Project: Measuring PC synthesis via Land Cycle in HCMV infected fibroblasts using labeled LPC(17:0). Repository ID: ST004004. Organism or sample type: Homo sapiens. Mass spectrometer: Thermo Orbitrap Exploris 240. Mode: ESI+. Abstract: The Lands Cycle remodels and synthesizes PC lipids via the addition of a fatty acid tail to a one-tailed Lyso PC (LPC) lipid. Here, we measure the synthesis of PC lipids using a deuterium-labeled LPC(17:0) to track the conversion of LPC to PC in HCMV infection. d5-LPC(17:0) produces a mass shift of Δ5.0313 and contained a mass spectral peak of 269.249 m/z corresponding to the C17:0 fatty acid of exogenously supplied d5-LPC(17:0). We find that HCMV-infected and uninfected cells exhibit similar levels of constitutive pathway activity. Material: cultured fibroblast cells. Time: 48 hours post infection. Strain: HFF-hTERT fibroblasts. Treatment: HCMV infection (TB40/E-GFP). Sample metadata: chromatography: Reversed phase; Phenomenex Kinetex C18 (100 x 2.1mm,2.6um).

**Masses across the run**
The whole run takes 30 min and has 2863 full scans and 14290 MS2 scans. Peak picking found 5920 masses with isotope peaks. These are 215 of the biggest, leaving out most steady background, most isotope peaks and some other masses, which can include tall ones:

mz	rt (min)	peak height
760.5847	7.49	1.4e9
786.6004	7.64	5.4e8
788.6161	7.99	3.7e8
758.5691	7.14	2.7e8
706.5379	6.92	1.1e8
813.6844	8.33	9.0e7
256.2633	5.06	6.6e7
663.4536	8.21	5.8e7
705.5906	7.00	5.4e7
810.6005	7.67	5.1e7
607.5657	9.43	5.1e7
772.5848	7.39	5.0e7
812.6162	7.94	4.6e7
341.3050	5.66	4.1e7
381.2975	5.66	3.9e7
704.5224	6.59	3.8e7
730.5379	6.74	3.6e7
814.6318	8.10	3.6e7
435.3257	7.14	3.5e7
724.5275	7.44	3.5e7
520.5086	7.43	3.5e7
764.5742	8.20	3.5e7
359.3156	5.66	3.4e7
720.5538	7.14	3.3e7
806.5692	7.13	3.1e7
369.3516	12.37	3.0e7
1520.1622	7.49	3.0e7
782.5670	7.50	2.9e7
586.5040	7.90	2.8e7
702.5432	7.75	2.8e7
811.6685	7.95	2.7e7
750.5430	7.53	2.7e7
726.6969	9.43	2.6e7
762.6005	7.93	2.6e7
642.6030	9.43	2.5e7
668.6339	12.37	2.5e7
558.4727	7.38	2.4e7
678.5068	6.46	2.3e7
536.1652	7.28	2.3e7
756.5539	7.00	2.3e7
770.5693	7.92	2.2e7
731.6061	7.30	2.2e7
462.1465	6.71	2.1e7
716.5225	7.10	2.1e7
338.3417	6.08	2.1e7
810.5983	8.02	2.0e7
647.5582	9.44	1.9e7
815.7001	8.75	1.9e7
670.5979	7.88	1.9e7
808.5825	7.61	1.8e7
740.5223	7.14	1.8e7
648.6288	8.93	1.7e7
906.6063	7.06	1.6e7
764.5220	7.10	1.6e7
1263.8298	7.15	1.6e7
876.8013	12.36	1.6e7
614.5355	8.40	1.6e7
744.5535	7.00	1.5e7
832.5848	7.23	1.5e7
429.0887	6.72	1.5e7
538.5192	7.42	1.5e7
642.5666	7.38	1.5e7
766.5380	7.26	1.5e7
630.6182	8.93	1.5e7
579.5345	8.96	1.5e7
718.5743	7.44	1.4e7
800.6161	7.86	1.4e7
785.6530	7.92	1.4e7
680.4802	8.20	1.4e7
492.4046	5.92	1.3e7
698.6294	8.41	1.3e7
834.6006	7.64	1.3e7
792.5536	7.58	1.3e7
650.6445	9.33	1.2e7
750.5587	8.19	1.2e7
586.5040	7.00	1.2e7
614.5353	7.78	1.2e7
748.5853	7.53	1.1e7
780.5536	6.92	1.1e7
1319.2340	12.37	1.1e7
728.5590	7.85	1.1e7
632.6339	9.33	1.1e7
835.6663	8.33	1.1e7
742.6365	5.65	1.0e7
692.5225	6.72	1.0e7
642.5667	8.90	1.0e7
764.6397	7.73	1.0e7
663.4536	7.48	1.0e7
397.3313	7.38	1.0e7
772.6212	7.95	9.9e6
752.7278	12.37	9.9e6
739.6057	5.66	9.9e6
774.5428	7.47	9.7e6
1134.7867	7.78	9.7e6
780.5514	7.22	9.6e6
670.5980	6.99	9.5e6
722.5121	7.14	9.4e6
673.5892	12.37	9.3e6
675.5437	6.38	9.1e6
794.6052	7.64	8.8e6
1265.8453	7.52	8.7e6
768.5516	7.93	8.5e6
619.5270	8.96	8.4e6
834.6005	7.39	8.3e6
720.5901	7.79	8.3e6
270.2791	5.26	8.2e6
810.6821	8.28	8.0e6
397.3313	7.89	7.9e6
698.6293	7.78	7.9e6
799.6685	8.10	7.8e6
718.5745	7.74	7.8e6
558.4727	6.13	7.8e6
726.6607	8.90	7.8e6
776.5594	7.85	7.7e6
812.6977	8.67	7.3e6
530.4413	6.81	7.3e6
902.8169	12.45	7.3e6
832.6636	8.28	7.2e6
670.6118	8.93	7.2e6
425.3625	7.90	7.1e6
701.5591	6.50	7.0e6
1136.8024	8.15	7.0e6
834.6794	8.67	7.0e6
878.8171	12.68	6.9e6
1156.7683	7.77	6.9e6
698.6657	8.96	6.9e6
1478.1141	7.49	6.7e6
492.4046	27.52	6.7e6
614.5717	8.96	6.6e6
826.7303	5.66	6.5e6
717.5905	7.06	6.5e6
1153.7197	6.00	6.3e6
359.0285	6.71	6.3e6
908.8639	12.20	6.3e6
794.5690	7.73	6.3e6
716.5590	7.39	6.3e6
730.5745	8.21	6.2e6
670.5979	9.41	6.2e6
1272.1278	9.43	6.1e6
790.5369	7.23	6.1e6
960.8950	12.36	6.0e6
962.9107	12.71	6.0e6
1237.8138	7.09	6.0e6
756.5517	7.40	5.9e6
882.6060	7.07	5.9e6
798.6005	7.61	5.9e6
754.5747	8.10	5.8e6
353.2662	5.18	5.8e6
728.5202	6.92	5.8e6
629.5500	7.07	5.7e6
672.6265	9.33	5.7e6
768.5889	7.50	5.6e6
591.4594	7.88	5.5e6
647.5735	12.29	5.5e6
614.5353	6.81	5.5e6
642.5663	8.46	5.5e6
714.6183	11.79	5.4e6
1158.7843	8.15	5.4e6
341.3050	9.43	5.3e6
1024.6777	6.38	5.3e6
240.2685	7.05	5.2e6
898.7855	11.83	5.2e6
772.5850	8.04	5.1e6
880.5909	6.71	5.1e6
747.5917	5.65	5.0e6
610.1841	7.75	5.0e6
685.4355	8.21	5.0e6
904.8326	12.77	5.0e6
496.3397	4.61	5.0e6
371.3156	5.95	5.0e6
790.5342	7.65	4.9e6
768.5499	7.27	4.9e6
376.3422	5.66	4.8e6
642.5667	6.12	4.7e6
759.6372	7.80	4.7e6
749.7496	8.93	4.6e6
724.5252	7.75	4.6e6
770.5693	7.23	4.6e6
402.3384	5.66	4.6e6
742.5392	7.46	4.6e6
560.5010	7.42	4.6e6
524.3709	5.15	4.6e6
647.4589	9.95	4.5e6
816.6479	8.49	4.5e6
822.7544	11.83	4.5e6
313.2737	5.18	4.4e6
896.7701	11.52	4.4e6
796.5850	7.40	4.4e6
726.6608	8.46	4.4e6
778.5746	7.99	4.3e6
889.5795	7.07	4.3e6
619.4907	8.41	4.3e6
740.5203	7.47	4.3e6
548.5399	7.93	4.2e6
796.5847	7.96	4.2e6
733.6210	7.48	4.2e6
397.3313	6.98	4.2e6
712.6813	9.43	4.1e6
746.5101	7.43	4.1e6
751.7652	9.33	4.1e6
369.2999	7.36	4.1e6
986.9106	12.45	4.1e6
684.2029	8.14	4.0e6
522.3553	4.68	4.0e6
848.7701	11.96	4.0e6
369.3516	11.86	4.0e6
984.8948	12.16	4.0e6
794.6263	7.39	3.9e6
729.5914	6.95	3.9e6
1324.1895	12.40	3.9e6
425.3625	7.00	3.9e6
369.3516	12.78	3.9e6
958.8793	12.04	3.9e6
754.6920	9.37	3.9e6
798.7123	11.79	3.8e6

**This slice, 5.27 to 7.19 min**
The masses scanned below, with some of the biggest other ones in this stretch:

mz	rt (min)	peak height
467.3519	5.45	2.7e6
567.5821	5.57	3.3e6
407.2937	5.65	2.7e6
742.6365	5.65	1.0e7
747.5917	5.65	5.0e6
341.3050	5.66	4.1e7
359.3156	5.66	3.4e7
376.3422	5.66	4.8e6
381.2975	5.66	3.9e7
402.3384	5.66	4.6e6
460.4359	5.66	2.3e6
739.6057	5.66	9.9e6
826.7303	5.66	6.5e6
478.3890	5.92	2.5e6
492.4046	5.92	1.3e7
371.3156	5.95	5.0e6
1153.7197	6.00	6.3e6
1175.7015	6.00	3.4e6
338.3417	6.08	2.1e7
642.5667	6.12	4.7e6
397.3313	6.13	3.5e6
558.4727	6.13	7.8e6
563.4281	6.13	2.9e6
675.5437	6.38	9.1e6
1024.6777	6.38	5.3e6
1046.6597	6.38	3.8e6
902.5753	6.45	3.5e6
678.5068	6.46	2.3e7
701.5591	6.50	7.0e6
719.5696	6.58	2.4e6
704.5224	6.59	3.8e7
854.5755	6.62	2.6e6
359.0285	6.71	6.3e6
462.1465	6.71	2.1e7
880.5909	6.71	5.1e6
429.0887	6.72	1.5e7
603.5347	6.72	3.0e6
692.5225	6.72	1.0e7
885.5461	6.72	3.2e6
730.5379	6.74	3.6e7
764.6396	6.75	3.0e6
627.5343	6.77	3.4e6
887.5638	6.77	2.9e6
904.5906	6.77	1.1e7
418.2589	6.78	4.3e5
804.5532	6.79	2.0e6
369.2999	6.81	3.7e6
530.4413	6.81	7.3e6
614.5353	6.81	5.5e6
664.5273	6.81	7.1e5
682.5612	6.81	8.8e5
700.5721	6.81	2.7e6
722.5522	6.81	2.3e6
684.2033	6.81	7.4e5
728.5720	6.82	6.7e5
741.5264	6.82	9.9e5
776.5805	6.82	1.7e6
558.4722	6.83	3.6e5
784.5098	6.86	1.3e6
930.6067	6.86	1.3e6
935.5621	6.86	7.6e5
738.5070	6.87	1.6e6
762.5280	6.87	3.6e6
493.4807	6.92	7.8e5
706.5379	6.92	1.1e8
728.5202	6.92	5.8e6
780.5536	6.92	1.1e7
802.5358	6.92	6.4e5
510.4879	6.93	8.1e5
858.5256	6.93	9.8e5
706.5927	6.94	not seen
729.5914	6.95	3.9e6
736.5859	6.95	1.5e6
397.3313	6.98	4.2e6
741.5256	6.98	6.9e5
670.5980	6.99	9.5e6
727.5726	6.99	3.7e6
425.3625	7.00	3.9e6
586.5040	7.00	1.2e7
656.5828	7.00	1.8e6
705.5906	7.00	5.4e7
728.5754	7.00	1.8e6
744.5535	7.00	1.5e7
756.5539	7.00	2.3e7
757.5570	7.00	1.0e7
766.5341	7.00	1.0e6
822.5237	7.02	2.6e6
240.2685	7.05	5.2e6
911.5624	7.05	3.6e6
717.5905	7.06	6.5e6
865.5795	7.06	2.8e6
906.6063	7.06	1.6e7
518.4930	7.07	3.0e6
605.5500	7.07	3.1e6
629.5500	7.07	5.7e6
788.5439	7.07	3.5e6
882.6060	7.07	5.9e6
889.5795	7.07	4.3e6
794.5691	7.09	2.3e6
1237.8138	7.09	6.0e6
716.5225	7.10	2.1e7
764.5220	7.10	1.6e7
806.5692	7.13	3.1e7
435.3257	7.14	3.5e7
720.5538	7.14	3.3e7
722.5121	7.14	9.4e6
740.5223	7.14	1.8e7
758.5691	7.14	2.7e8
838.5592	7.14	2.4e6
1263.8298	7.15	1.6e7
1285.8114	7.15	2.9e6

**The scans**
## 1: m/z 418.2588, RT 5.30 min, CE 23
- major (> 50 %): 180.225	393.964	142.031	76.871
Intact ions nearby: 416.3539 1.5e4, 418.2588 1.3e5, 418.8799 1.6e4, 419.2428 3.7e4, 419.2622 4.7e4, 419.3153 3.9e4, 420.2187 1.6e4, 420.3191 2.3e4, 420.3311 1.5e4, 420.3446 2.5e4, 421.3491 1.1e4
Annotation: Best ion formula, uncertain: C24H36NO5+. This ion alone may not settle the call. Much of the strong signal is not assigned to this ion.

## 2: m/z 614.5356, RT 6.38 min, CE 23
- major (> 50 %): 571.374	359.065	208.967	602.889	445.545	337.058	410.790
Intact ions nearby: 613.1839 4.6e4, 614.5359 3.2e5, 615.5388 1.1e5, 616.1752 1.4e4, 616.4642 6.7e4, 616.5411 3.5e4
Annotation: Composition C36H72NO6+; not identified further. A better scan would help confirm this. Much of the strong signal is not assigned to this ion.

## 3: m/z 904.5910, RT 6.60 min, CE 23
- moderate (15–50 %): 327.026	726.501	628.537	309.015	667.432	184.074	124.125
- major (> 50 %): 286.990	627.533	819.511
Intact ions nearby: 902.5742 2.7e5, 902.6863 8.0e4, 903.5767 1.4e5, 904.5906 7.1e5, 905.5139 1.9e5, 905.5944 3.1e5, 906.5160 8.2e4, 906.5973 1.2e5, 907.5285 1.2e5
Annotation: Best ion formula, uncertain: C47H87NO13P+.
Peak assignments: 667.432: C37H64O8P+; 327.026: C13H12O8P+; 309.015: C13H10O7P+; 184.074: C5H15NO4P+

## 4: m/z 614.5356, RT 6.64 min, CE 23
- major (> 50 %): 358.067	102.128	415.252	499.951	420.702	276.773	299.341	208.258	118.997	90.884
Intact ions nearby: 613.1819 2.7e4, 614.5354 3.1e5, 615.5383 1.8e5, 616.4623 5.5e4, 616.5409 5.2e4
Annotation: Composition C36H72NO6+; not identified further. A better scan would help confirm this. Much of the strong signal is not assigned to this ion.

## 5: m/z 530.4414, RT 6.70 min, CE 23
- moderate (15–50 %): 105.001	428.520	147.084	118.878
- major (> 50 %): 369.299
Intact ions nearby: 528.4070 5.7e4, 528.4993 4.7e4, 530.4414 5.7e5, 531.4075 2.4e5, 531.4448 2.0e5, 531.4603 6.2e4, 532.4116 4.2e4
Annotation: Best ion formula, uncertain: C30H60NO6+. Much of the strong signal is not assigned to this ion.

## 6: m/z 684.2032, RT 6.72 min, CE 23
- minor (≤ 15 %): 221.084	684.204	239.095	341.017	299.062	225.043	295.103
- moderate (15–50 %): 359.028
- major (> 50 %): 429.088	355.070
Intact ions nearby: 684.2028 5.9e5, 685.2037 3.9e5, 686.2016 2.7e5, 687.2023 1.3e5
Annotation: Likely siloxane background ion.

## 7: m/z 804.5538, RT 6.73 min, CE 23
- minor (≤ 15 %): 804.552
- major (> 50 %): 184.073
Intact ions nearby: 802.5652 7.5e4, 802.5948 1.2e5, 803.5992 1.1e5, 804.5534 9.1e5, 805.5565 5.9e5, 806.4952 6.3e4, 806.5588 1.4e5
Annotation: Ion C46H79NO8P+, likely [M+H]+ of C46H78NO8P; structure open. Likely class: Glycerophospholipids.
Peak assignments: 804.552: C46H79NO8P+ precursor; 184.073: C5H15NO4P+

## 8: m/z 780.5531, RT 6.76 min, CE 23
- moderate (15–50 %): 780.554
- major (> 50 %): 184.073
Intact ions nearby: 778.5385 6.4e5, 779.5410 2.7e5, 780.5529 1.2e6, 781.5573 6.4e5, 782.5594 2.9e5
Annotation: Ion C44H79NO8P+, likely [M+H]+ of C44H78NO8P; structure open. Likely class: Glycerophospholipids.
Peak assignments: 780.554: C44H79NO8P+ precursor; 184.073: C5H15NO4P+

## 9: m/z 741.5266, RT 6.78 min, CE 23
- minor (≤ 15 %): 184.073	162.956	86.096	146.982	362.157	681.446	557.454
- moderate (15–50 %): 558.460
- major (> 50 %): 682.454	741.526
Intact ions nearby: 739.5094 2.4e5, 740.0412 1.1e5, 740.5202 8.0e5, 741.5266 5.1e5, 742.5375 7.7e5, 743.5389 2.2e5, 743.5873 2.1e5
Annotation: Best ion formula, uncertain: C41H75NO8P+. The selected precursor is its M+1 isotope peak.

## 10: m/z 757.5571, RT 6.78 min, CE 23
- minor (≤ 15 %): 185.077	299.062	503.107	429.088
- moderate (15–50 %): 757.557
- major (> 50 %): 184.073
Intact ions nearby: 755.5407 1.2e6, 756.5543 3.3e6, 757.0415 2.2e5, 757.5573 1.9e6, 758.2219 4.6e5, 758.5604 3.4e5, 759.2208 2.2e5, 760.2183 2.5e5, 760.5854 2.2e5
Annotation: Probably PC 34:3, C42H78NO8P, as [M+H]+. The selected precursor is its M+1 isotope peak.

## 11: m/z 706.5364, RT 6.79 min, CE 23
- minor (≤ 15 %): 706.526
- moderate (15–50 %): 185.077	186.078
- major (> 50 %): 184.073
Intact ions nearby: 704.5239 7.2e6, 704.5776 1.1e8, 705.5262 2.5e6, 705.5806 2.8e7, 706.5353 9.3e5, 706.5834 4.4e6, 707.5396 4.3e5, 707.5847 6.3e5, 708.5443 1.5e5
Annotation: Lipid PC 30:0 (C38H76NO8P, [M+H]+); chains and positions are not fixed.
Peak assignments: 184.073: C5H15NO4P+

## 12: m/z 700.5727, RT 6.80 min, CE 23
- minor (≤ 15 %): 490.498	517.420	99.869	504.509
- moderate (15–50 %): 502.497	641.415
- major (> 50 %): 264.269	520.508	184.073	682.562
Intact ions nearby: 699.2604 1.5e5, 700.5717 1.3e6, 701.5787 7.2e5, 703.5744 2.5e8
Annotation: Level 3: HexCer 18:1;O2/16:0 | C40H77NO8 | [M+H]+.
Peak assignments: 682.562: C40H76NO7+ (H2O lost); 520.508: C34H66NO2+; 502.497: C34H64NO+; 490.498: C33H64NO+; 264.269: C18H34N+

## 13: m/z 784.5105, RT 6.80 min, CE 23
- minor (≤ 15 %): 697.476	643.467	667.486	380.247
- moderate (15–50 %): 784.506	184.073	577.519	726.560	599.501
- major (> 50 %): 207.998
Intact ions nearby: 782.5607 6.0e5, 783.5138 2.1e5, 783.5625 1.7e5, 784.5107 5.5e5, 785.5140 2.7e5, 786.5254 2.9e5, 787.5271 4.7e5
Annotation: Ion C40H76NNaO10P+, likely [M+Na]+ of C40H76NO10P; structure open. Likely class: Glycerophospholipids.
Peak assignments: 784.506: C40H76NNaO10P+ precursor; 697.476: C37H71NaO8P+ (C3H5NO2 lost); 643.467: C34H69NaO7P+; 599.501: C37H68NaO4+; 577.519: C37H69O4+; 207.998: C3H8NNaO6P+

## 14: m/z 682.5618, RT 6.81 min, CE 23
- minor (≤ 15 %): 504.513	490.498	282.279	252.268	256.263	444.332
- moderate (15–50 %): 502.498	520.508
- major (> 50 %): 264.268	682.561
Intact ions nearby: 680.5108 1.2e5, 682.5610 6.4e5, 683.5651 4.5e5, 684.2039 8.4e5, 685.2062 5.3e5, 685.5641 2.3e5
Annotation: Appears at about the same time as scan 12, and the two masses fit one molecule, C40H77NO8, as [M+H]+ there and [M+H-H2O]+ here. So this ion is probably C40H76NO7+.
Peak assignments: 682.561: C40H76NO7+ precursor; 520.508: C34H66NO2+; 504.513: C34H66NO+; 502.498: C34H64NO+; 490.498: C33H64NO+; 282.279: C18H36NO+; 264.268: C18H34N+; 252.268: C17H34N+

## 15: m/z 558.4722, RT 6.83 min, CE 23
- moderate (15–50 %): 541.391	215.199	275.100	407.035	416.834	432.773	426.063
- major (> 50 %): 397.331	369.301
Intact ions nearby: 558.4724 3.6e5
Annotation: Best ion formula, uncertain: C32H64NO6+.
Peak assignments: 397.331: C24H45O4+; 369.301: C22H41O4+

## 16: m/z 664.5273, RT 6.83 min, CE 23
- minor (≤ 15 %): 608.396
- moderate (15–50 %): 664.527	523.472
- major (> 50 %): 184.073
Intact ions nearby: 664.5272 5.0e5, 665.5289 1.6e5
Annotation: ether phosphatidylcholine; PC O-28:0; C36H74NO7P; [M+H]+.
Peak assignments: 664.527: C36H75NO7P+ precursor; 523.472: C33H63O4+; 184.073: C5H15NO4P+

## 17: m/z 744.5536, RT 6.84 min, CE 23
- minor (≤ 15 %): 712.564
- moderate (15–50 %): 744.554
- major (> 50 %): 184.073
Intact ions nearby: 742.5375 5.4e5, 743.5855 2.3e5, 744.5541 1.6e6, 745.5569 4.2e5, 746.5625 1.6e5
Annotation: Ion C41H79NO8P+, likely [M+H]+ of C41H78NO8P; structure open. Likely class: Glycerophospholipids.
Peak assignments: 744.554: C41H79NO8P+ precursor; 184.073: C5H15NO4P+

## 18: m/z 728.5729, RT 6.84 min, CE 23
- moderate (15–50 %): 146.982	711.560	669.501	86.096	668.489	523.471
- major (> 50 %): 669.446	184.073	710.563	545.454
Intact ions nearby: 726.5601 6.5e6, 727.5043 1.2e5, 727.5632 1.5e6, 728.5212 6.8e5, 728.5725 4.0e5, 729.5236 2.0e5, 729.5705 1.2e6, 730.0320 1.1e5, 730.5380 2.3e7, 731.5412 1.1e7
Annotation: Precursor loses H2O to 710.563. Formula: undetermined. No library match. The spectrum may be mixed.

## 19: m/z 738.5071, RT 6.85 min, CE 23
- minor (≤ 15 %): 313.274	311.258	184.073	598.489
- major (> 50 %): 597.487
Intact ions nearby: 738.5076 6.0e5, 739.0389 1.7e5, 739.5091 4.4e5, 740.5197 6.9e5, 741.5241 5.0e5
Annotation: PE 36:5, C41H72NO8P, [M+H]+; phosphatidylethanolamine by its class-specific fragments.
Peak assignments: 597.487: C39H65O4+; 313.274: C19H37O3+; 311.258: C19H35O3+

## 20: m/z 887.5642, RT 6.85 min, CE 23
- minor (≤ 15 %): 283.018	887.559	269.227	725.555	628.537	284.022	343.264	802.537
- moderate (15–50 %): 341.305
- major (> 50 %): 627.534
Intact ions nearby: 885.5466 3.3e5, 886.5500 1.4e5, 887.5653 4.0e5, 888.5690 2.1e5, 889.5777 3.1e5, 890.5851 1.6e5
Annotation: A weak lead: PI 38:4, C47H83O13P, [M+H]+.
Peak assignments: 887.559: C47H84O13P+ precursor; 725.555: C42H77O9+; 627.534: C41H71O4+; 343.264: C23H35O2+; 341.305: C21H41O3+; 269.227: C20H29+

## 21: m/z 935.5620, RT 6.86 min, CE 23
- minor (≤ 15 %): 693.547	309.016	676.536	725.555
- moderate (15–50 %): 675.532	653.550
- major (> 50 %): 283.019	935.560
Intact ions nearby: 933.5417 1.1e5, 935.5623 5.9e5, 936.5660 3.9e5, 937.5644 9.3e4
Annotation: Lipid PI 40:5 (C49H85O13P, [M+Na]+); chains and positions are not fixed.
Peak assignments: 935.560: C49H85NaO13P+ precursor; 693.547: C45H73O5+; 283.019: C6H13NaO9P+

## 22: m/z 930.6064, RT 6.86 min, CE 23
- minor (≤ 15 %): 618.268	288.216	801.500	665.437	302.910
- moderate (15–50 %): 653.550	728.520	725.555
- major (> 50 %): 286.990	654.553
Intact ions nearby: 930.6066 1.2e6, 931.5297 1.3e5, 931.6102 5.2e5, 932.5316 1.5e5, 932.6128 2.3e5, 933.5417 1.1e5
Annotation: Comes out with scan 21, and the two masses fit one molecule, C49H85O13P, as [M+Na]+ there and [M+NH4]+ here. Lipid PI 40:5 (C49H85O13P, [M+NH4]+); chains and positions are not fixed. This ion alone may not settle the call.
Peak assignments: 725.555: C42H77O9+; 665.437: C34H66O10P+; 653.550: C43H73O4+; 618.268: C28H45NO12P+

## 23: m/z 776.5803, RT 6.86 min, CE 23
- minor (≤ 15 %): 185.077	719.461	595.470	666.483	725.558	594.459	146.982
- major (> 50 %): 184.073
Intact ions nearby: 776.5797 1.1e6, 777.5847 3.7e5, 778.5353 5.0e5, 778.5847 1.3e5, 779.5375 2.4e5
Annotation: Best ion formula, uncertain: C42H83NO9P+. Likely class: Glycerophospholipids.
Peak assignments: 595.470: C32H68O7P+; 184.073: C5H15NO4P+

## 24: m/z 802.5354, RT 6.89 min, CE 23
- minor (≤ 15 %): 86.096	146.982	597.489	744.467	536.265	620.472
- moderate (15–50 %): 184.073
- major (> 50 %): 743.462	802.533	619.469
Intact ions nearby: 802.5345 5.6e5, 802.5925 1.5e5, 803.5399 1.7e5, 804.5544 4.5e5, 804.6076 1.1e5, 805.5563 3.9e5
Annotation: Appears at about the same time as scan 8, and the two masses fit one molecule, C44H78NO8P, as [M+H]+ there and [M+Na]+ here. Probably PC 36:5, C44H78NO8P, as [M+Na]+.
Peak assignments: 802.533: C44H78NNaO8P+ precursor; 743.462: C41H69NaO8P+ (C3H9N lost); 597.489: C39H65O4+; 146.982: C2H5NaO4P+; 86.096: C5H12N+

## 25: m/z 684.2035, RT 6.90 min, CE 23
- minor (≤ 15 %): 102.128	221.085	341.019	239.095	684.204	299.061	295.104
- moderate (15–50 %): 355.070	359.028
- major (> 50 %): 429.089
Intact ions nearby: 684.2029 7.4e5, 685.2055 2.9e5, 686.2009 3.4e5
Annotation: Likely siloxane background ion.

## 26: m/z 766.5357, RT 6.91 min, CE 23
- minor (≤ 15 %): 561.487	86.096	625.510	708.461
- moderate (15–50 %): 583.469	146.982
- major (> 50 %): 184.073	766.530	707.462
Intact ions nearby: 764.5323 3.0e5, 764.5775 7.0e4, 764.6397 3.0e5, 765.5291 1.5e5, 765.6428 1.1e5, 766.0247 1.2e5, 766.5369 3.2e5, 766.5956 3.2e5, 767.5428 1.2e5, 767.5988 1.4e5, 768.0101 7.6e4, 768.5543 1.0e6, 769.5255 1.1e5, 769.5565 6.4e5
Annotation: Comes out with scan 17, and the two masses fit one molecule, C41H78NO8P, as [M+H]+ there and [M+Na]+ here. Without that clue: Precursor loses C3H9N to 707.462. Formula: undetermined. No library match. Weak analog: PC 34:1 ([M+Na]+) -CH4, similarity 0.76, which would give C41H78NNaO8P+. The spectrum may be mixed.

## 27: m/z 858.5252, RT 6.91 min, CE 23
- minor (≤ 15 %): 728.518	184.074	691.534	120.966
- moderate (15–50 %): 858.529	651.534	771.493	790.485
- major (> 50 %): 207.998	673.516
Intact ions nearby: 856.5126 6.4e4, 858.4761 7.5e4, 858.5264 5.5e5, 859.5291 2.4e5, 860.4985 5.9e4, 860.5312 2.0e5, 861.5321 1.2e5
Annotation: Ion C46H78NNaO10P+, likely [M+Na]+ of C46H78NO10P; structure open. Likely class: Glycerophospholipids.
Peak assignments: 858.529: C46H78NNaO10P+ precursor; 771.493: C43H73NaO8P+ (C3H5NO2 lost); 207.998: C3H8NNaO6P+

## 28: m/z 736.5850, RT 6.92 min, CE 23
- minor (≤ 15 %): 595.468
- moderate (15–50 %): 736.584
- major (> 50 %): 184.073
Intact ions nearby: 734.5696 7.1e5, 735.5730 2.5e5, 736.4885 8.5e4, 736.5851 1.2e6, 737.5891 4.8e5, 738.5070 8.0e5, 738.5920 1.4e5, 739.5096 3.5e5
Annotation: A weak lead: PC O-32:0;O, C40H82NO8P, [M+H]+.
Peak assignments: 736.584: C40H83NO8P+ precursor; 184.073: C5H15NO4P+

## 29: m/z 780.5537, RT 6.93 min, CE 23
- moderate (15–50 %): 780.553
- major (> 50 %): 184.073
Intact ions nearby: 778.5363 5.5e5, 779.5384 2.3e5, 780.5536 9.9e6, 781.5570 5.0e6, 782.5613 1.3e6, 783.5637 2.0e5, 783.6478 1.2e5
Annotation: Comes out with scan 24, and together they fit one molecule, C44H78NO8P, as [M+Na]+ there and [M+H]+ here. That would make the ion C44H79NO8P+.
Peak assignments: 780.553: C44H79NO8P+ precursor; 184.073: C5H15NO4P+

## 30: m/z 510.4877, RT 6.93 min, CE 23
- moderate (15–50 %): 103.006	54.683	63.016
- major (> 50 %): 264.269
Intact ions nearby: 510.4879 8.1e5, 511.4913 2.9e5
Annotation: A weak lead: Cer 32:1;O2, C32H63NO3, [M+H]+.

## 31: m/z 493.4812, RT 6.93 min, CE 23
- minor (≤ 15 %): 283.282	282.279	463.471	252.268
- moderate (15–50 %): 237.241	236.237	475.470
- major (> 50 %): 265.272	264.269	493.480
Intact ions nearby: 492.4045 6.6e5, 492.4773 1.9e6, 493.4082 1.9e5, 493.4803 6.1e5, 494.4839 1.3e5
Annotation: Composition C32H62NO2+; not identified further. The selected precursor is its M+1 isotope peak.

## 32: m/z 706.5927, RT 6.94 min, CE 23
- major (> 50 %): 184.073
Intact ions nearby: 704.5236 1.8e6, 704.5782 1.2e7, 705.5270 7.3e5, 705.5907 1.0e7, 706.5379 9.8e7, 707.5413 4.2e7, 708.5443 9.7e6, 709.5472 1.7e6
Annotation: Probably SM 34:0;O2, C39H81N2O6P, as [M+H]+. The selected precursor is its M+1 isotope peak.

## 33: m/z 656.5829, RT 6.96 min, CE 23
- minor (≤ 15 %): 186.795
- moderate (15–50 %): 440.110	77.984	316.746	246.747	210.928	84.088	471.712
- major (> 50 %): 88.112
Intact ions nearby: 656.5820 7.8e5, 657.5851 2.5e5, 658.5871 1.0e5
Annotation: Composition C39H78NO6+; not identified further. A better scan would help confirm this.

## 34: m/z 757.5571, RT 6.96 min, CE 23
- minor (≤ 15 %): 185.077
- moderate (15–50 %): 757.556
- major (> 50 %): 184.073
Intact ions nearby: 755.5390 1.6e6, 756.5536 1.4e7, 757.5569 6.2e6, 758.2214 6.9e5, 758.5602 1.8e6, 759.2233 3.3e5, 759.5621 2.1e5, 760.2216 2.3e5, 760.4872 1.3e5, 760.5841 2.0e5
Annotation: Probably PC 34:3, C42H78NO8P, as [M+H]+. The selected precursor is its M+1 isotope peak.

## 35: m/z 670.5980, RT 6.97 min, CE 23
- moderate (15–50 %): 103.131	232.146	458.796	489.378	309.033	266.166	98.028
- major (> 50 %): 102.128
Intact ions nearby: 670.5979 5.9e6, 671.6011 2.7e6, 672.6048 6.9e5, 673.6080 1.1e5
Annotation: Best ion formula, uncertain: C40H80NO6+. A better scan would help confirm this.

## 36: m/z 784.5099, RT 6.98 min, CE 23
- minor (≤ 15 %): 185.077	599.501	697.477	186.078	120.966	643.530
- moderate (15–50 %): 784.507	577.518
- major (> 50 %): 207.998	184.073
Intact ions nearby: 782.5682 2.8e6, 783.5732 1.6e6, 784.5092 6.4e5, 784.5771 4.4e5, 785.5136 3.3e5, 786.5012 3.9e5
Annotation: Best ion formula, uncertain: C40H76NNaO10P+. Likely class: Glycerophospholipids.
Peak assignments: 784.507: C40H76NNaO10P+ precursor; 697.477: C37H71NaO8P+ (C3H5NO2 lost); 599.501: C37H68NaO4+; 577.518: C37H69O4+; 207.998: C3H8NNaO6P+

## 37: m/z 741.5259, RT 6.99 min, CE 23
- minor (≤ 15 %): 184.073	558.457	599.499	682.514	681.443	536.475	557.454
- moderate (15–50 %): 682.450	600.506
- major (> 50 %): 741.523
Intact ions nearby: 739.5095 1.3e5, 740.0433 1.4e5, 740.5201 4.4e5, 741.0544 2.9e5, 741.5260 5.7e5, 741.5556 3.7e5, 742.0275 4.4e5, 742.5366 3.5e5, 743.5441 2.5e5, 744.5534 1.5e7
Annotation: Composition C41H75NO8P+; not identified further. The selected precursor is its M+1 isotope peak. The spectrum may be mixed.

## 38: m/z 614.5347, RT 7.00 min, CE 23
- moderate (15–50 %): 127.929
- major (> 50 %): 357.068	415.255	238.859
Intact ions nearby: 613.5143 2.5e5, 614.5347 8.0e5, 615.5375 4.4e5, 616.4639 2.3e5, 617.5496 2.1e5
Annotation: Best ion formula, uncertain: C36H72NO6+. A better scan would help confirm this. Much of the strong signal is not assigned to this ion.

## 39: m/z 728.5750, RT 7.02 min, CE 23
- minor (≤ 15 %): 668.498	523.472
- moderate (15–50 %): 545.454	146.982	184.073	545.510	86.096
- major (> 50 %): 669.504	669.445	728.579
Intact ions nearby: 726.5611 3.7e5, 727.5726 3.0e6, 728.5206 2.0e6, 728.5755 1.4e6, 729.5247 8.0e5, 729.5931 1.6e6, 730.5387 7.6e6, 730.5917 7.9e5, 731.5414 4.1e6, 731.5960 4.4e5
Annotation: Best ion formula, uncertain: C39H81N2NaO6P+. The selected precursor is its M+1 isotope peak. The spectrum may be mixed.

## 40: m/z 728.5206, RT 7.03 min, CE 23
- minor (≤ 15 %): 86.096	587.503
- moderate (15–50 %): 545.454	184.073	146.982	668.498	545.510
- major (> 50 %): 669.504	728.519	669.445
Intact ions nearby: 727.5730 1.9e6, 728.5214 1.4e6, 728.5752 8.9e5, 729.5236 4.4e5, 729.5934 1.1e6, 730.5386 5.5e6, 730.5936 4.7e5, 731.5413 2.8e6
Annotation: This mass peaks at the same time as that of scan 11, and the two masses fit one molecule, C38H76NO8P, as [M+H]+ there and [M+Na]+ here. The ion is then C38H76NNaO8P+.
Peak assignments: 728.519: C38H76NNaO8P+ precursor; 669.445: C35H67NaO8P+ (C3H9N lost); 668.498: C36H72NNaO6P+ (C2H4O2 lost); 545.454: C33H62NaO4+; 146.982: C2H5NaO4P+; 86.096: C5H12N+

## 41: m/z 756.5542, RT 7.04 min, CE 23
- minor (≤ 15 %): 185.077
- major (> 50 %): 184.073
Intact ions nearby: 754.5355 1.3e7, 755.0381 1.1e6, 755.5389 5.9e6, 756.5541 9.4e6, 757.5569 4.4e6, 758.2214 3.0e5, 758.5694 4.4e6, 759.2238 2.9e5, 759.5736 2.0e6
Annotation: Ion C42H79NO8P+, likely [M+H]+ of C42H78NO8P; structure open. Likely class: Glycerophospholipids.
Peak assignments: 184.073: C5H15NO4P+

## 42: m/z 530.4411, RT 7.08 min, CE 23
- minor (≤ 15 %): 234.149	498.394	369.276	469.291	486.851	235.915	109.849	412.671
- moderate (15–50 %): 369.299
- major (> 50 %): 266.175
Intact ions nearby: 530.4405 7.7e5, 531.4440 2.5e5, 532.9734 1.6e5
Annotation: Best ion formula, uncertain: C30H60NO6+. A better scan would help confirm this.
Peak assignments: 369.299: C22H41O4+; 266.175: C15H24NO3+; 234.149: C14H20NO2+

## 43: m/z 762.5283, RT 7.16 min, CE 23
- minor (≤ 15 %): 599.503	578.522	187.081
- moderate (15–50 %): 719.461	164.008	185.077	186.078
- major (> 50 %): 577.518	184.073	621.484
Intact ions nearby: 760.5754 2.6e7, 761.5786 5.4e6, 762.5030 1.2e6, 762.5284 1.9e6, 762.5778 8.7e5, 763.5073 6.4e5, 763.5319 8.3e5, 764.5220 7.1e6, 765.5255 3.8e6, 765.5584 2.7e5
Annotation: This mass peaks at the same time as that of scan 13, and the two masses fit one molecule, C40H76NO10P, as [M+Na]+ there and [M+H]+ here. Lipid PS 34:1 (C40H76NO10P, [M+H]+); chains and positions are not fixed.
Peak assignments: 621.484: C34H70O7P+; 599.503: C39H67O4+; 577.518: C37H69O4+; 184.073: C5H15NO4P+

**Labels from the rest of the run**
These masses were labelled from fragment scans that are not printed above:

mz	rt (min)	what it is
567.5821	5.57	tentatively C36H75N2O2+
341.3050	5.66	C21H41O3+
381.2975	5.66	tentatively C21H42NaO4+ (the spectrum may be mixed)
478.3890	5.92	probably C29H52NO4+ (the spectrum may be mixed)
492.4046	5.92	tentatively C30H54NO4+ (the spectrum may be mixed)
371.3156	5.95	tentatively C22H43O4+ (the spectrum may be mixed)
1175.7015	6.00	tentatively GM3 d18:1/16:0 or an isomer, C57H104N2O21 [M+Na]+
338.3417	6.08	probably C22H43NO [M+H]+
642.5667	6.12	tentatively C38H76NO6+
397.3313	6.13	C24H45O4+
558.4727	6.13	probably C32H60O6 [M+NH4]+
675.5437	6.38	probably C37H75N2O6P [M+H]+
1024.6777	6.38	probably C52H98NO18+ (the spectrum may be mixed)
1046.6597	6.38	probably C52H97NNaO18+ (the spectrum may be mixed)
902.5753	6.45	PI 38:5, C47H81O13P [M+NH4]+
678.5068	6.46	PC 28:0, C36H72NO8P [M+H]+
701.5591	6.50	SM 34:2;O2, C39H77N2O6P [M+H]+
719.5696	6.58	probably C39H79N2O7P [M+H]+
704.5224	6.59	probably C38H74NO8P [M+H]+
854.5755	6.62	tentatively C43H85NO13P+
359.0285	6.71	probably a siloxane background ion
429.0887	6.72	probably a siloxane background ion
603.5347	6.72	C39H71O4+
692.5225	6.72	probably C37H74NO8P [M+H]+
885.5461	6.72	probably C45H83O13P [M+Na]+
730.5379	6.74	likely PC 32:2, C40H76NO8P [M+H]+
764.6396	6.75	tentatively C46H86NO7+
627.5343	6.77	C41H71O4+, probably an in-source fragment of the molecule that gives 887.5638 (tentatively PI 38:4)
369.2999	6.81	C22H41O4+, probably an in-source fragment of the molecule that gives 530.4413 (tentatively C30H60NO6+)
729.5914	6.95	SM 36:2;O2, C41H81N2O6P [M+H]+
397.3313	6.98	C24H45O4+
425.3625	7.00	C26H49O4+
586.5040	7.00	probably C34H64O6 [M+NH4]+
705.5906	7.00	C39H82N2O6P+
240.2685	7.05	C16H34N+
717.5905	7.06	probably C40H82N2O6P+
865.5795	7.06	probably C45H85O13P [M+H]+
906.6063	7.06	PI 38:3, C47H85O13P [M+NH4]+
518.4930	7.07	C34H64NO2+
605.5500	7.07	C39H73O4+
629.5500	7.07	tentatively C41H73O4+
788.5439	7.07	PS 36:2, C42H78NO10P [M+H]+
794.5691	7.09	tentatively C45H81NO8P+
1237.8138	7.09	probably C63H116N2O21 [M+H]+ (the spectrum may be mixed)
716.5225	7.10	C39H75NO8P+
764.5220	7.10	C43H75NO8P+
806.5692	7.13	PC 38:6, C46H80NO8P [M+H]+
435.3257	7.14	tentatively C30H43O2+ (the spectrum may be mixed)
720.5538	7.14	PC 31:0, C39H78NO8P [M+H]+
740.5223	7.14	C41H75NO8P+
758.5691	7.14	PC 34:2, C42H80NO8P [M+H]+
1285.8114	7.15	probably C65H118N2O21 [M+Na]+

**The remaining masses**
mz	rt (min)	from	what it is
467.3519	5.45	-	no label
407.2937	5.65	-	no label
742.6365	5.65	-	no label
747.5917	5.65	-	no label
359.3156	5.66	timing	probably [M+H]+ of the molecule that gives 381.2975 (tentatively C21H42O4)
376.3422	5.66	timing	probably [M+NH4]+ of the molecule that gives 381.2975 (tentatively C21H42O4)
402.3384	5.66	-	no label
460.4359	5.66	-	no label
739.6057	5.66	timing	probably [2M+Na]+ of the molecule that gives 381.2975 (tentatively C21H42O4)
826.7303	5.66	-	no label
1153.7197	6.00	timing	probably [M+H]+ of the molecule that gives 1175.7015 (tentatively GM3 d18:1/16:0 or an isomer)
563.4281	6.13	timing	probably [M+Na]+ of the molecule that gives 558.4727 (C32H60O6)
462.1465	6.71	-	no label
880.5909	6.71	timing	probably [M+NH4]+ of the molecule that gives 885.5461 (C45H83O13P)
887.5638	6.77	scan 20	tentatively PI 38:4, C47H83O13P [M+H]+
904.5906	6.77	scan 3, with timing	probably [M+NH4]+ of the molecule that gives 887.5638 (tentatively PI 38:4)
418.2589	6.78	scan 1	tentatively C24H36NO5+ (the spectrum may be mixed)
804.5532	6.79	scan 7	probably C46H78NO8P [M+H]+
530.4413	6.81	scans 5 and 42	tentatively C30H60NO6+ (the spectrum may be mixed)
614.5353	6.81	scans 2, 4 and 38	probably C36H72NO6+ (the spectrum may be mixed)
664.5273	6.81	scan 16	PC O-28:0, C36H74NO7P [M+H]+
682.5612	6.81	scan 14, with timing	probably [M+H-H2O]+ of the molecule that gives 700.5721 (HexCer 18:1;O2/16:0)
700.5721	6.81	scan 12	HexCer 18:1;O2/16:0, C40H77NO8 [M+H]+
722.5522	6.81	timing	probably [M+Na]+ of the molecule that gives 700.5721 (HexCer 18:1;O2/16:0)
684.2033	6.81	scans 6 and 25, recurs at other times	probably a siloxane background ion (perhaps background, or a peak's tail)
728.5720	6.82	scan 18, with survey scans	probably an isotope peak of 725.5565
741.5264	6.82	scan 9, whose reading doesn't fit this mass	no label
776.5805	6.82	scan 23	tentatively C42H83NO9P+
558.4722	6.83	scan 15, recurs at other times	tentatively C32H64NO6+ (perhaps background, or a peak's tail)
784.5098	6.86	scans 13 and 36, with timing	probably [M+Na]+ of the molecule that gives 762.5280 (PS 34:1)
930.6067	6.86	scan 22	likely PI 40:5, C49H85O13P [M+NH4]+
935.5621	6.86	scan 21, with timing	probably [M+Na]+ of the molecule that gives 930.6067 (likely PI 40:5)
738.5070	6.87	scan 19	PE 36:5, C41H72NO8P [M+H]+
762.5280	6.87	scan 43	PS 34:1, C40H76NO10P [M+H]+
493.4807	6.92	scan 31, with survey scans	probably an isotope peak of 492.4773
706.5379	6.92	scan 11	PC 30:0, C38H76NO8P [M+H]+
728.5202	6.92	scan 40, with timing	probably [M+Na]+ of the molecule that gives 706.5379 (PC 30:0)
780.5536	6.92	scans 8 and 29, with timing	probably [M+H]+ of the molecule that gives 802.5358 (likely PC 36:5)
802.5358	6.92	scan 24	likely PC 36:5, C44H78NO8P [M+Na]+
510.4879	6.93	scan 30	tentatively Cer 32:1;O2, C32H63NO3 [M+H]+
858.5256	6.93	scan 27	probably C46H78NO10P [M+Na]+
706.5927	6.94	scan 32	perhaps an isotope peak of C39H82N2O6P+ (not in the survey scan, so doubtful)
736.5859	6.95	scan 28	tentatively PC O-32:0;O, C40H82NO8P [M+H]+
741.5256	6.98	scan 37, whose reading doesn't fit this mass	no label
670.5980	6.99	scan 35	tentatively C40H80NO6+
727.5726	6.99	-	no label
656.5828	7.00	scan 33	probably C39H78NO6+
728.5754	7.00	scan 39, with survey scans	probably an isotope peak of 727.5726
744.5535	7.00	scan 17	probably C41H78NO8P [M+H]+
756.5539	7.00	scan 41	probably C42H78NO8P [M+H]+
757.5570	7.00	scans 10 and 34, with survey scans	probably an isotope peak of 756.5539
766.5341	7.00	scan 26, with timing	probably [M+Na]+ of the molecule that gives 744.5535 (C41H78NO8P)
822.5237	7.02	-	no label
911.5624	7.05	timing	probably [M+Na]+ of the molecule that gives 906.6063 (PI 38:3)
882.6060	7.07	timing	probably [M+NH4]+ of the molecule that gives 865.5795 (C45H85O13P)
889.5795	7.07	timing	probably [M+H]+ of the molecule that gives 906.6063 (PI 38:3)
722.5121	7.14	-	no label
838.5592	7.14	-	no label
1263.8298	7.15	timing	probably [M+H]+ of the molecule that gives 1285.8114 (C65H118N2O21)

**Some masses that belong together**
- At 5.66 min, 4 masses probably come from one molecule, C21H42O4: 381.2975 [M+Na]+, 359.3156 [M+H]+, 376.3422 [M+NH4]+ and 739.6057 [2M+Na]+.
- At 6.00 min, 2 masses probably come from one molecule, tentatively GM3 d18:1/16:0 or an isomer (C57H104N2O21): 1175.7015 [M+Na]+ and 1153.7197 [M+H]+.
- At 6.13 min, 2 masses probably come from one molecule, C32H60O6: 558.4727 [M+NH4]+ and 563.4281 [M+Na]+.
- At 6.72 min, 2 masses probably come from one molecule, C45H83O13P: 885.5461 [M+Na]+ and 880.5909 [M+NH4]+.
- At 6.77 min, 3 masses probably come from one molecule, tentatively PI 38:4 (C47H83O13P): 887.5638 [M+H]+, 904.5906 [M+NH4]+ and 627.5343 fragment.
- At 6.81 min, 3 masses probably come from one molecule, HexCer 18:1;O2/16:0 (C40H77NO8): 700.5721 [M+H]+, 722.5522 [M+Na]+ and 682.5612 [M+H-H2O]+.
- At 6.86 min, 2 masses probably come from one molecule, likely PI 40:5 (C49H85O13P): 930.6067 [M+NH4]+ and 935.5621 [M+Na]+.
- At 6.87 min, 2 masses probably come from one molecule, PS 34:1 (C40H76NO10P): 762.5280 [M+H]+ and 784.5098 [M+Na]+.
- At 6.92 min, 2 masses probably come from one molecule, PC 30:0 (C38H76NO8P): 706.5379 [M+H]+ and 728.5202 [M+Na]+.
- At 6.92 min, 2 masses probably come from one molecule, likely PC 36:5 (C44H78NO8P): 802.5358 [M+Na]+ and 780.5536 [M+H]+.
- At 7.00 min, 2 masses probably come from one molecule, C41H78NO8P: 744.5535 [M+H]+ and 766.5341 [M+Na]+.
- At 7.06 min, 3 masses probably come from one molecule, PI 38:3 (C47H85O13P): 906.6063 [M+NH4]+, 889.5795 [M+H]+ and 911.5624 [M+Na]+.
- At 7.06 min, 2 masses probably come from one molecule, C45H85O13P: 865.5795 [M+H]+ and 882.6060 [M+NH4]+.
- At 7.15 min, 2 masses probably come from one molecule, C65H118N2O21: 1285.8114 [M+Na]+ and 1263.8298 [M+H]+.